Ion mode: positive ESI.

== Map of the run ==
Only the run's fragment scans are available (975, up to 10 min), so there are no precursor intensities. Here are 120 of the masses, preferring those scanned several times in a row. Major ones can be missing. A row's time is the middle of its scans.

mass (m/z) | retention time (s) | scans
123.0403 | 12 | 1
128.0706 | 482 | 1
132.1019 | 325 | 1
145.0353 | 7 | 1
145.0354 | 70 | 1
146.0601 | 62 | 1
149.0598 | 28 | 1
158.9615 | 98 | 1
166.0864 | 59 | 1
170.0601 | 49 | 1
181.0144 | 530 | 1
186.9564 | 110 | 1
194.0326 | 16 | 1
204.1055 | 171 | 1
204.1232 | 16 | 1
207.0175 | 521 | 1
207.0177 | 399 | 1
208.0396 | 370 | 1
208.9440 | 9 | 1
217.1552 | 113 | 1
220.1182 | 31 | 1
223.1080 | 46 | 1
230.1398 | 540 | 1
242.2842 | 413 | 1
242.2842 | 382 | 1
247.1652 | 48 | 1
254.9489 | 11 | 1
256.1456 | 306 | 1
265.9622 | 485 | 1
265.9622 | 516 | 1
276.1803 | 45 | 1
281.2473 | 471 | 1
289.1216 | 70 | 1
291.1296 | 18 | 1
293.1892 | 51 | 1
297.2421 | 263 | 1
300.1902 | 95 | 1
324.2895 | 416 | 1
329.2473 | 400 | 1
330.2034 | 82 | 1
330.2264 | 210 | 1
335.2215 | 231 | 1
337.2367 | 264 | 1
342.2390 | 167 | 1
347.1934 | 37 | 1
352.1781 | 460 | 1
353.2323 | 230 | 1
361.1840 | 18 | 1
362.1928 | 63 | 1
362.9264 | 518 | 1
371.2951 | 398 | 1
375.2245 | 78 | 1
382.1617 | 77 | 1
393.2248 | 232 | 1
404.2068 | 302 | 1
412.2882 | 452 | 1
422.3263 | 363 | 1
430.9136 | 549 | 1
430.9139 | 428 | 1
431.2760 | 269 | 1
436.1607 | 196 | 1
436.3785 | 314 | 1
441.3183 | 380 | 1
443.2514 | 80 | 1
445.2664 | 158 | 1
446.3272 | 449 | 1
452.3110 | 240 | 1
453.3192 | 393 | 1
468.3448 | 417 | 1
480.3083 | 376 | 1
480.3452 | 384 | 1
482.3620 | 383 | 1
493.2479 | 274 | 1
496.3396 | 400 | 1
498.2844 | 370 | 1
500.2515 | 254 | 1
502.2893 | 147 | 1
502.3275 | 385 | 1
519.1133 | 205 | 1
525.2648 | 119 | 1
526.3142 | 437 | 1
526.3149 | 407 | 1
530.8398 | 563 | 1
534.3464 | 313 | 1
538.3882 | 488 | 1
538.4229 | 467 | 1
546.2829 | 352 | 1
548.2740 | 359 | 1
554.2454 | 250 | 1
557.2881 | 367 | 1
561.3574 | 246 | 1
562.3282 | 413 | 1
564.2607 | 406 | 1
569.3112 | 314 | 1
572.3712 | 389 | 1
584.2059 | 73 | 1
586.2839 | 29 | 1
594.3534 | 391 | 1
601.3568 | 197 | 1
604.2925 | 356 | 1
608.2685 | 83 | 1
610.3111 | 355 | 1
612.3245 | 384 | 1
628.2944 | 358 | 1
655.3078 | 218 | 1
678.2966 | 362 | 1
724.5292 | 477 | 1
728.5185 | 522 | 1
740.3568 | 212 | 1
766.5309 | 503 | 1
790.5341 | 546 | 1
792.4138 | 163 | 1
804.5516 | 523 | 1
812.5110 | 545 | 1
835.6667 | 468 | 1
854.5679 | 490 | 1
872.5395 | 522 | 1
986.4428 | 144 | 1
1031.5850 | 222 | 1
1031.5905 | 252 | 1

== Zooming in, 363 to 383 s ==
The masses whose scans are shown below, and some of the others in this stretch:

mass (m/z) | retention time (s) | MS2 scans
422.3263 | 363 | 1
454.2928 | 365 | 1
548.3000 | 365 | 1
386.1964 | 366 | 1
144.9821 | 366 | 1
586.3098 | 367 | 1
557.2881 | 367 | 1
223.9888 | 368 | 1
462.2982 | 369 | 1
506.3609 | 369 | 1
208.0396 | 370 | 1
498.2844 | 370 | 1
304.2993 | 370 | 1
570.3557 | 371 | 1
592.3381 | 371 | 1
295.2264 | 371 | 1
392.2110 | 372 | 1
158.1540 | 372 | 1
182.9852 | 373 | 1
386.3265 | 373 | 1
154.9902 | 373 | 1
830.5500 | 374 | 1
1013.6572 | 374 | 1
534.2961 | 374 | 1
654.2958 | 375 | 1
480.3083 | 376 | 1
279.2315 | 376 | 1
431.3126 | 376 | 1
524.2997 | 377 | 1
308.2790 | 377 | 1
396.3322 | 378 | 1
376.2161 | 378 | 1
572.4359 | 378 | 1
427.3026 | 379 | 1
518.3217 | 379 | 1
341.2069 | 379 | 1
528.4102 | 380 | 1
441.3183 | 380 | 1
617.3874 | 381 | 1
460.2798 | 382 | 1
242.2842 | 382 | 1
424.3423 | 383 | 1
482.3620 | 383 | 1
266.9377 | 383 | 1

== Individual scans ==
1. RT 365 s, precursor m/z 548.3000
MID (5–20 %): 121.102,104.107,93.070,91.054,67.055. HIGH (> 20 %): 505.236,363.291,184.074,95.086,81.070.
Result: Likely the lipid LPS 20:3 (C26H46NO9P, [M+H]+). Estimated probability 0.90.
Annotated peaks: m/z 67.055 C5H7+; m/z 81.070 C6H9+; m/z 91.054 C7H7+; m/z 93.070 C7H9+; m/z 95.086 C7H11+; m/z 104.107 C5H14NO+; m/z 121.102 C9H13+; m/z 184.074 C5H15NO4P+; m/z 363.291 C23H39O3+

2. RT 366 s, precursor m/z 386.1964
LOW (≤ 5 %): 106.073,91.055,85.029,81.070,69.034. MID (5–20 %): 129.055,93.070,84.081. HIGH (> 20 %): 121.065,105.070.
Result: Ion C22H28NO5+, likely [M+NH4]+ of C22H24O5; structure open. Estimated probability 0.77.
Annotated peaks: m/z 69.034 C4H5O+; m/z 85.029 C4H5O2+; m/z 93.070 C7H9+; m/z 105.070 C8H9+; m/z 121.065 C8H9O+; m/z 129.055 C6H9O3+
Candidates for C22H24O5 [M+NH4]+, with the chance of each: 12% Cc1ccc(C2OCC3OC4COC(c5ccc(C)cc5)OC4C3O2)cc1 (in silico); 88% not listed

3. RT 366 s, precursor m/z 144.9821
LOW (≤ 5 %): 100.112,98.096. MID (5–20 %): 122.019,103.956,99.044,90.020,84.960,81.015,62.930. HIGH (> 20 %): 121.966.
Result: Reads as inorganic or metal-containing ion. Estimated probability 0.80.

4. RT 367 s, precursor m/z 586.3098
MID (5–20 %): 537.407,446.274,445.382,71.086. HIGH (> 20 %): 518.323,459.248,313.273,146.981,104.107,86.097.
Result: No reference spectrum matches. No confident formula. Small ions: 104.107 C5H14NO+, 86.097 C5H12N+, 71.086 C5H11+. Possible markers: 104.107 (choline), 86.097 (leucine or isoleucine immonium).

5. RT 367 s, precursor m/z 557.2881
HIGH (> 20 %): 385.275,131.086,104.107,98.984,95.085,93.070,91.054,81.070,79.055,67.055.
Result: A weak lead: LPG 22:6, C28H45O9P, [M+H]+. Estimated probability 0.63.
Annotated peaks: m/z 67.055 C5H7+; m/z 79.055 C6H7+; m/z 81.070 C6H9+; m/z 91.054 C7H7+; m/z 93.070 C7H9+; m/z 95.085 C7H11+; m/z 98.984 H4O4P+; m/z 131.086 C10H11+; m/z 385.275 C25H37O3+

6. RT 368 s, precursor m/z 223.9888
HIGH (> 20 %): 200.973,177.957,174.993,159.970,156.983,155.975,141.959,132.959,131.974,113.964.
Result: Reads as inorganic or metal-containing ion. Estimated probability 0.80.

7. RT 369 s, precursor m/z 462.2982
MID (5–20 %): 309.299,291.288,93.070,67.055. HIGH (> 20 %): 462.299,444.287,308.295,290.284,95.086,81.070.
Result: Likely the lipid LPE O-18:3 (C23H44NO6P, [M+H]+). Estimated probability 0.85.
Annotated peaks: m/z 67.055 C5H7+; m/z 81.070 C6H9+; m/z 93.070 C7H9+; m/z 95.086 C7H11+; m/z 290.284 C20H36N+; m/z 308.295 C20H38NO+; m/z 444.287 C23H43NO5P+; m/z 462.299 C23H45NO6P+ (precursor)

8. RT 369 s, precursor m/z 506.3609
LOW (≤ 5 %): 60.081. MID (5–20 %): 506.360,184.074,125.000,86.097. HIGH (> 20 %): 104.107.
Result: Likely the lipid LPC O-18:2 (C26H52NO6P, [M+H]+). Estimated probability 0.78.
Annotated peaks: m/z 60.081 C3H10N+; m/z 86.097 C5H12N+; m/z 104.107 C5H14NO+; m/z 125.000 C2H6O4P+; m/z 184.074 C5H15NO4P+; m/z 506.360 C26H53NO6P+ (precursor)

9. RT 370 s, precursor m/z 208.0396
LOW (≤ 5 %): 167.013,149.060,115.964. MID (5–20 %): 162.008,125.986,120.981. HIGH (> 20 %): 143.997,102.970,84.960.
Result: Probably not a sample metabolite as such: calcium adduct ion, CaC7H10N3O2+. Estimated probability 0.80.

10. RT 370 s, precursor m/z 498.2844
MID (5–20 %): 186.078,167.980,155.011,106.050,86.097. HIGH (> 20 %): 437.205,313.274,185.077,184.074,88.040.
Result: A weak lead: LPS 16:0, C22H44NO9P, [M+H]+. Estimated probability 0.55.
Annotated peaks: m/z 86.097 C5H12N+; m/z 88.040 C3H6NO2+; m/z 106.050 C3H8NO3+; m/z 155.011 C3H8O5P+; m/z 184.074 C5H15NO4P+; m/z 313.274 C19H37O3+

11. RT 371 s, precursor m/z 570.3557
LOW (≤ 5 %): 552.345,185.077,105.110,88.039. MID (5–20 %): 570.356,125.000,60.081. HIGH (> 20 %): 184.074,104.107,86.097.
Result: Level 3: LPC 22:5 | C30H52NO7P | [M+H]+. Double-bond position and branching are not determined.
Annotated peaks: m/z 60.081 C3H10N+; m/z 86.097 C5H12N+; m/z 104.107 C5H14NO+; m/z 125.000 C2H6O4P+; m/z 184.074 C5H15NO4P+; m/z 570.356 C30H53NO7P+ (precursor)

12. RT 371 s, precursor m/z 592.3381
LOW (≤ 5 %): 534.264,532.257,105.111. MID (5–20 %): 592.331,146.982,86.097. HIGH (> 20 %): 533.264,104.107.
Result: Comes out with scan 11, and the two masses fit one molecule, C30H52NO7P, as [M+H]+ there and [M+Na]+ here. A weak lead: LPC 22:5, C30H52NO7P, [M+Na]+. Estimated probability 0.57.
Annotated peaks: m/z 86.097 C5H12N+; m/z 104.107 C5H14NO+; m/z 146.982 C2H5NaO4P+; m/z 533.264 C27H43NaO7P+; m/z 592.331 C30H52NNaO7P+ (precursor)

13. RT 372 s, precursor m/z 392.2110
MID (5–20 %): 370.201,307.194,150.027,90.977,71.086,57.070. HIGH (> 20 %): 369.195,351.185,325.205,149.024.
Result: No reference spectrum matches. No confident formula. Small ions: 71.086 C5H11+, 57.070 C4H9+.

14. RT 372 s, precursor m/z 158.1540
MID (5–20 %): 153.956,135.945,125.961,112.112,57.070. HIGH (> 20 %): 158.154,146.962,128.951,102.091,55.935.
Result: Ion C9H20NO+, likely [M+H]+ of C9H19NO; structure open.

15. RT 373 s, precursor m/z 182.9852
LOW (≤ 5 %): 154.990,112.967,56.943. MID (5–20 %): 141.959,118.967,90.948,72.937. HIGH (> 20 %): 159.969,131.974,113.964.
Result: Reads as inorganic or metal-containing ion. Estimated probability 0.80.

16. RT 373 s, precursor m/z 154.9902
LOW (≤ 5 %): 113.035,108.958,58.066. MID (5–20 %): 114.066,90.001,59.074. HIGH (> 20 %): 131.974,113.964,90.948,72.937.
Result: Reads as inorganic or metal-containing ion. Estimated probability 0.80.

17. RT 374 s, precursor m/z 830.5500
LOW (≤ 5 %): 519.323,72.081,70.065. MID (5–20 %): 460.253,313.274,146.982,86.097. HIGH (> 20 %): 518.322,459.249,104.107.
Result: [M+Na]+ of C42H82NO11P; a weak lead is CCCCCCCCCCCCCCCC(=O)OCC(COP(=O)([O-])OCC[N+](C)(C)C)OC(=O)CCCCCCCC1OOC(CCCCCCCC)O1 or something close to it. Estimated probability 0.50.
Annotated peaks: m/z 86.097 C5H12N+; m/z 104.107 C5H14NO+; m/z 146.982 C2H5NaO4P+; m/z 313.274 C19H37O3+; m/z 459.249 C21H41NaO7P+; m/z 518.322 C24H50NNaO7P+
Candidates for C42H82NO11P [M+Na]+, with the chance of each: 38% CCCCCCCCCCCCCCCC(=O)OCC(COP(=O)([O-])OCC[N+](C)(C)C)OC(=O)CCCCCCCC1OOC(CCCCCCCC)O1; 62% not listed

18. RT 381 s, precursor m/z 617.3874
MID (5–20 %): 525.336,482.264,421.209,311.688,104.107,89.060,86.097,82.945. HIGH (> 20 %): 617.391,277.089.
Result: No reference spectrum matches. No confident formula. Small ions: 104.107 C5H14NO+, 89.060 C4H9O2+, 86.097 C5H12N+. Possible markers: 104.107 (choline), 89.060 (polyethylene glycol unit).

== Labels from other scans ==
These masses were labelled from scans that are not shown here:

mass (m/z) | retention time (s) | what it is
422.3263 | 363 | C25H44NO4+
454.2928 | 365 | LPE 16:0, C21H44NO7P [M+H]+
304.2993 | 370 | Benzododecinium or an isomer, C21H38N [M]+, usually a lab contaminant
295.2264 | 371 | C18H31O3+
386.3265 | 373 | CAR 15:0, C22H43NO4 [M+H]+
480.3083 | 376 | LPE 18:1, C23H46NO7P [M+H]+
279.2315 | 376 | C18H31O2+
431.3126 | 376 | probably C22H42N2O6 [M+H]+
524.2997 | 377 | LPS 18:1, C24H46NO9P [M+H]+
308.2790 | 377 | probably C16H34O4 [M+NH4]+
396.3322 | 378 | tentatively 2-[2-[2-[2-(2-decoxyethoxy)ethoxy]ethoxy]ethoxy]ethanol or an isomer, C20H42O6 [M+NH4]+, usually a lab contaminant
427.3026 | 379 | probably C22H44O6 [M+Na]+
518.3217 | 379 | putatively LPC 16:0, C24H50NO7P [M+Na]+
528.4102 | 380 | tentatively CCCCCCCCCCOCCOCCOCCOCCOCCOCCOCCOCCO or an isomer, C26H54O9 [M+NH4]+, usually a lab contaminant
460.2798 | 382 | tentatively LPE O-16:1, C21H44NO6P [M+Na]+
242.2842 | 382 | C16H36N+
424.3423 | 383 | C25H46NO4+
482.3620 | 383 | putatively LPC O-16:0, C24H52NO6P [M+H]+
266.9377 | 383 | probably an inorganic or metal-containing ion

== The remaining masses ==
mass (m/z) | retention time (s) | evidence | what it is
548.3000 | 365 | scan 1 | likely LPS 20:3, C26H46NO9P [M+H]+
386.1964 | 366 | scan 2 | probably C22H24O5 [M+NH4]+
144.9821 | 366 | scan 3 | probably an inorganic or metal-containing ion
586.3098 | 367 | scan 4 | unknown
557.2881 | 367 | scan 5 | tentatively LPG 22:6, C28H45O9P [M+H]+
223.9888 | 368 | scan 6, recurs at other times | probably an inorganic or metal-containing ion (perhaps background, or a peak's tail)
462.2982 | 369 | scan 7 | likely LPE O-18:3, C23H44NO6P [M+H]+
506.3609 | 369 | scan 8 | likely LPC O-18:2, C26H52NO6P [M+H]+
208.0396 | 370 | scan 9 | probably a calcium adduct ion
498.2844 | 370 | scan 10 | tentatively LPS 16:0, C22H44NO9P [M+H]+
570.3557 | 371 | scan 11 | LPC 22:5, C30H52NO7P [M+H]+
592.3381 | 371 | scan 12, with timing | probably [M+Na]+ of the molecule that gives 570.3557 (LPC 22:5)
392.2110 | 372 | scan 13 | unknown
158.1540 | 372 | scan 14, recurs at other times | probably C9H19NO [M+H]+ (perhaps background, or a peak's tail)
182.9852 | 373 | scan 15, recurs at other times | probably an inorganic or metal-containing ion (perhaps background, or a peak's tail)
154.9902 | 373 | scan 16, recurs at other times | probably an inorganic or metal-containing ion (perhaps background, or a peak's tail)
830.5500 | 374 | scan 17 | tentatively CCCCCCCCCCCCCCCC(=O)OCC(COP(=O)([O-])OCC[N+](C)(C)C)OC(=O)CCCCCCCC1OOC(CCCCCCCC)O1 or an isomer, C42H82NO11P [M+Na]+
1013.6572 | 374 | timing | probably [2M+Na]+ of the molecule that gives 518.3217 (putatively LPC 16:0)
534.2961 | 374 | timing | probably [M+K]+ of the molecule that gives 518.3217 (putatively LPC 16:0)
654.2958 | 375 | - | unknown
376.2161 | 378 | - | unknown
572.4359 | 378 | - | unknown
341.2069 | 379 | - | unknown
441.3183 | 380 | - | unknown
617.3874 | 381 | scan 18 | unknown

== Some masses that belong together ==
- At 371 s, 2 masses probably come from one molecule, LPC 22:5 (C30H52NO7P): 570.3557 [M+H]+ and 592.3381 [M+Na]+.
- At 379 s, 3 masses probably come from one molecule, putatively LPC 16:0 (C24H50NO7P): 518.3217 [M+Na]+, 534.2961 [M+K]+ and 1013.6572 [2M+Na]+.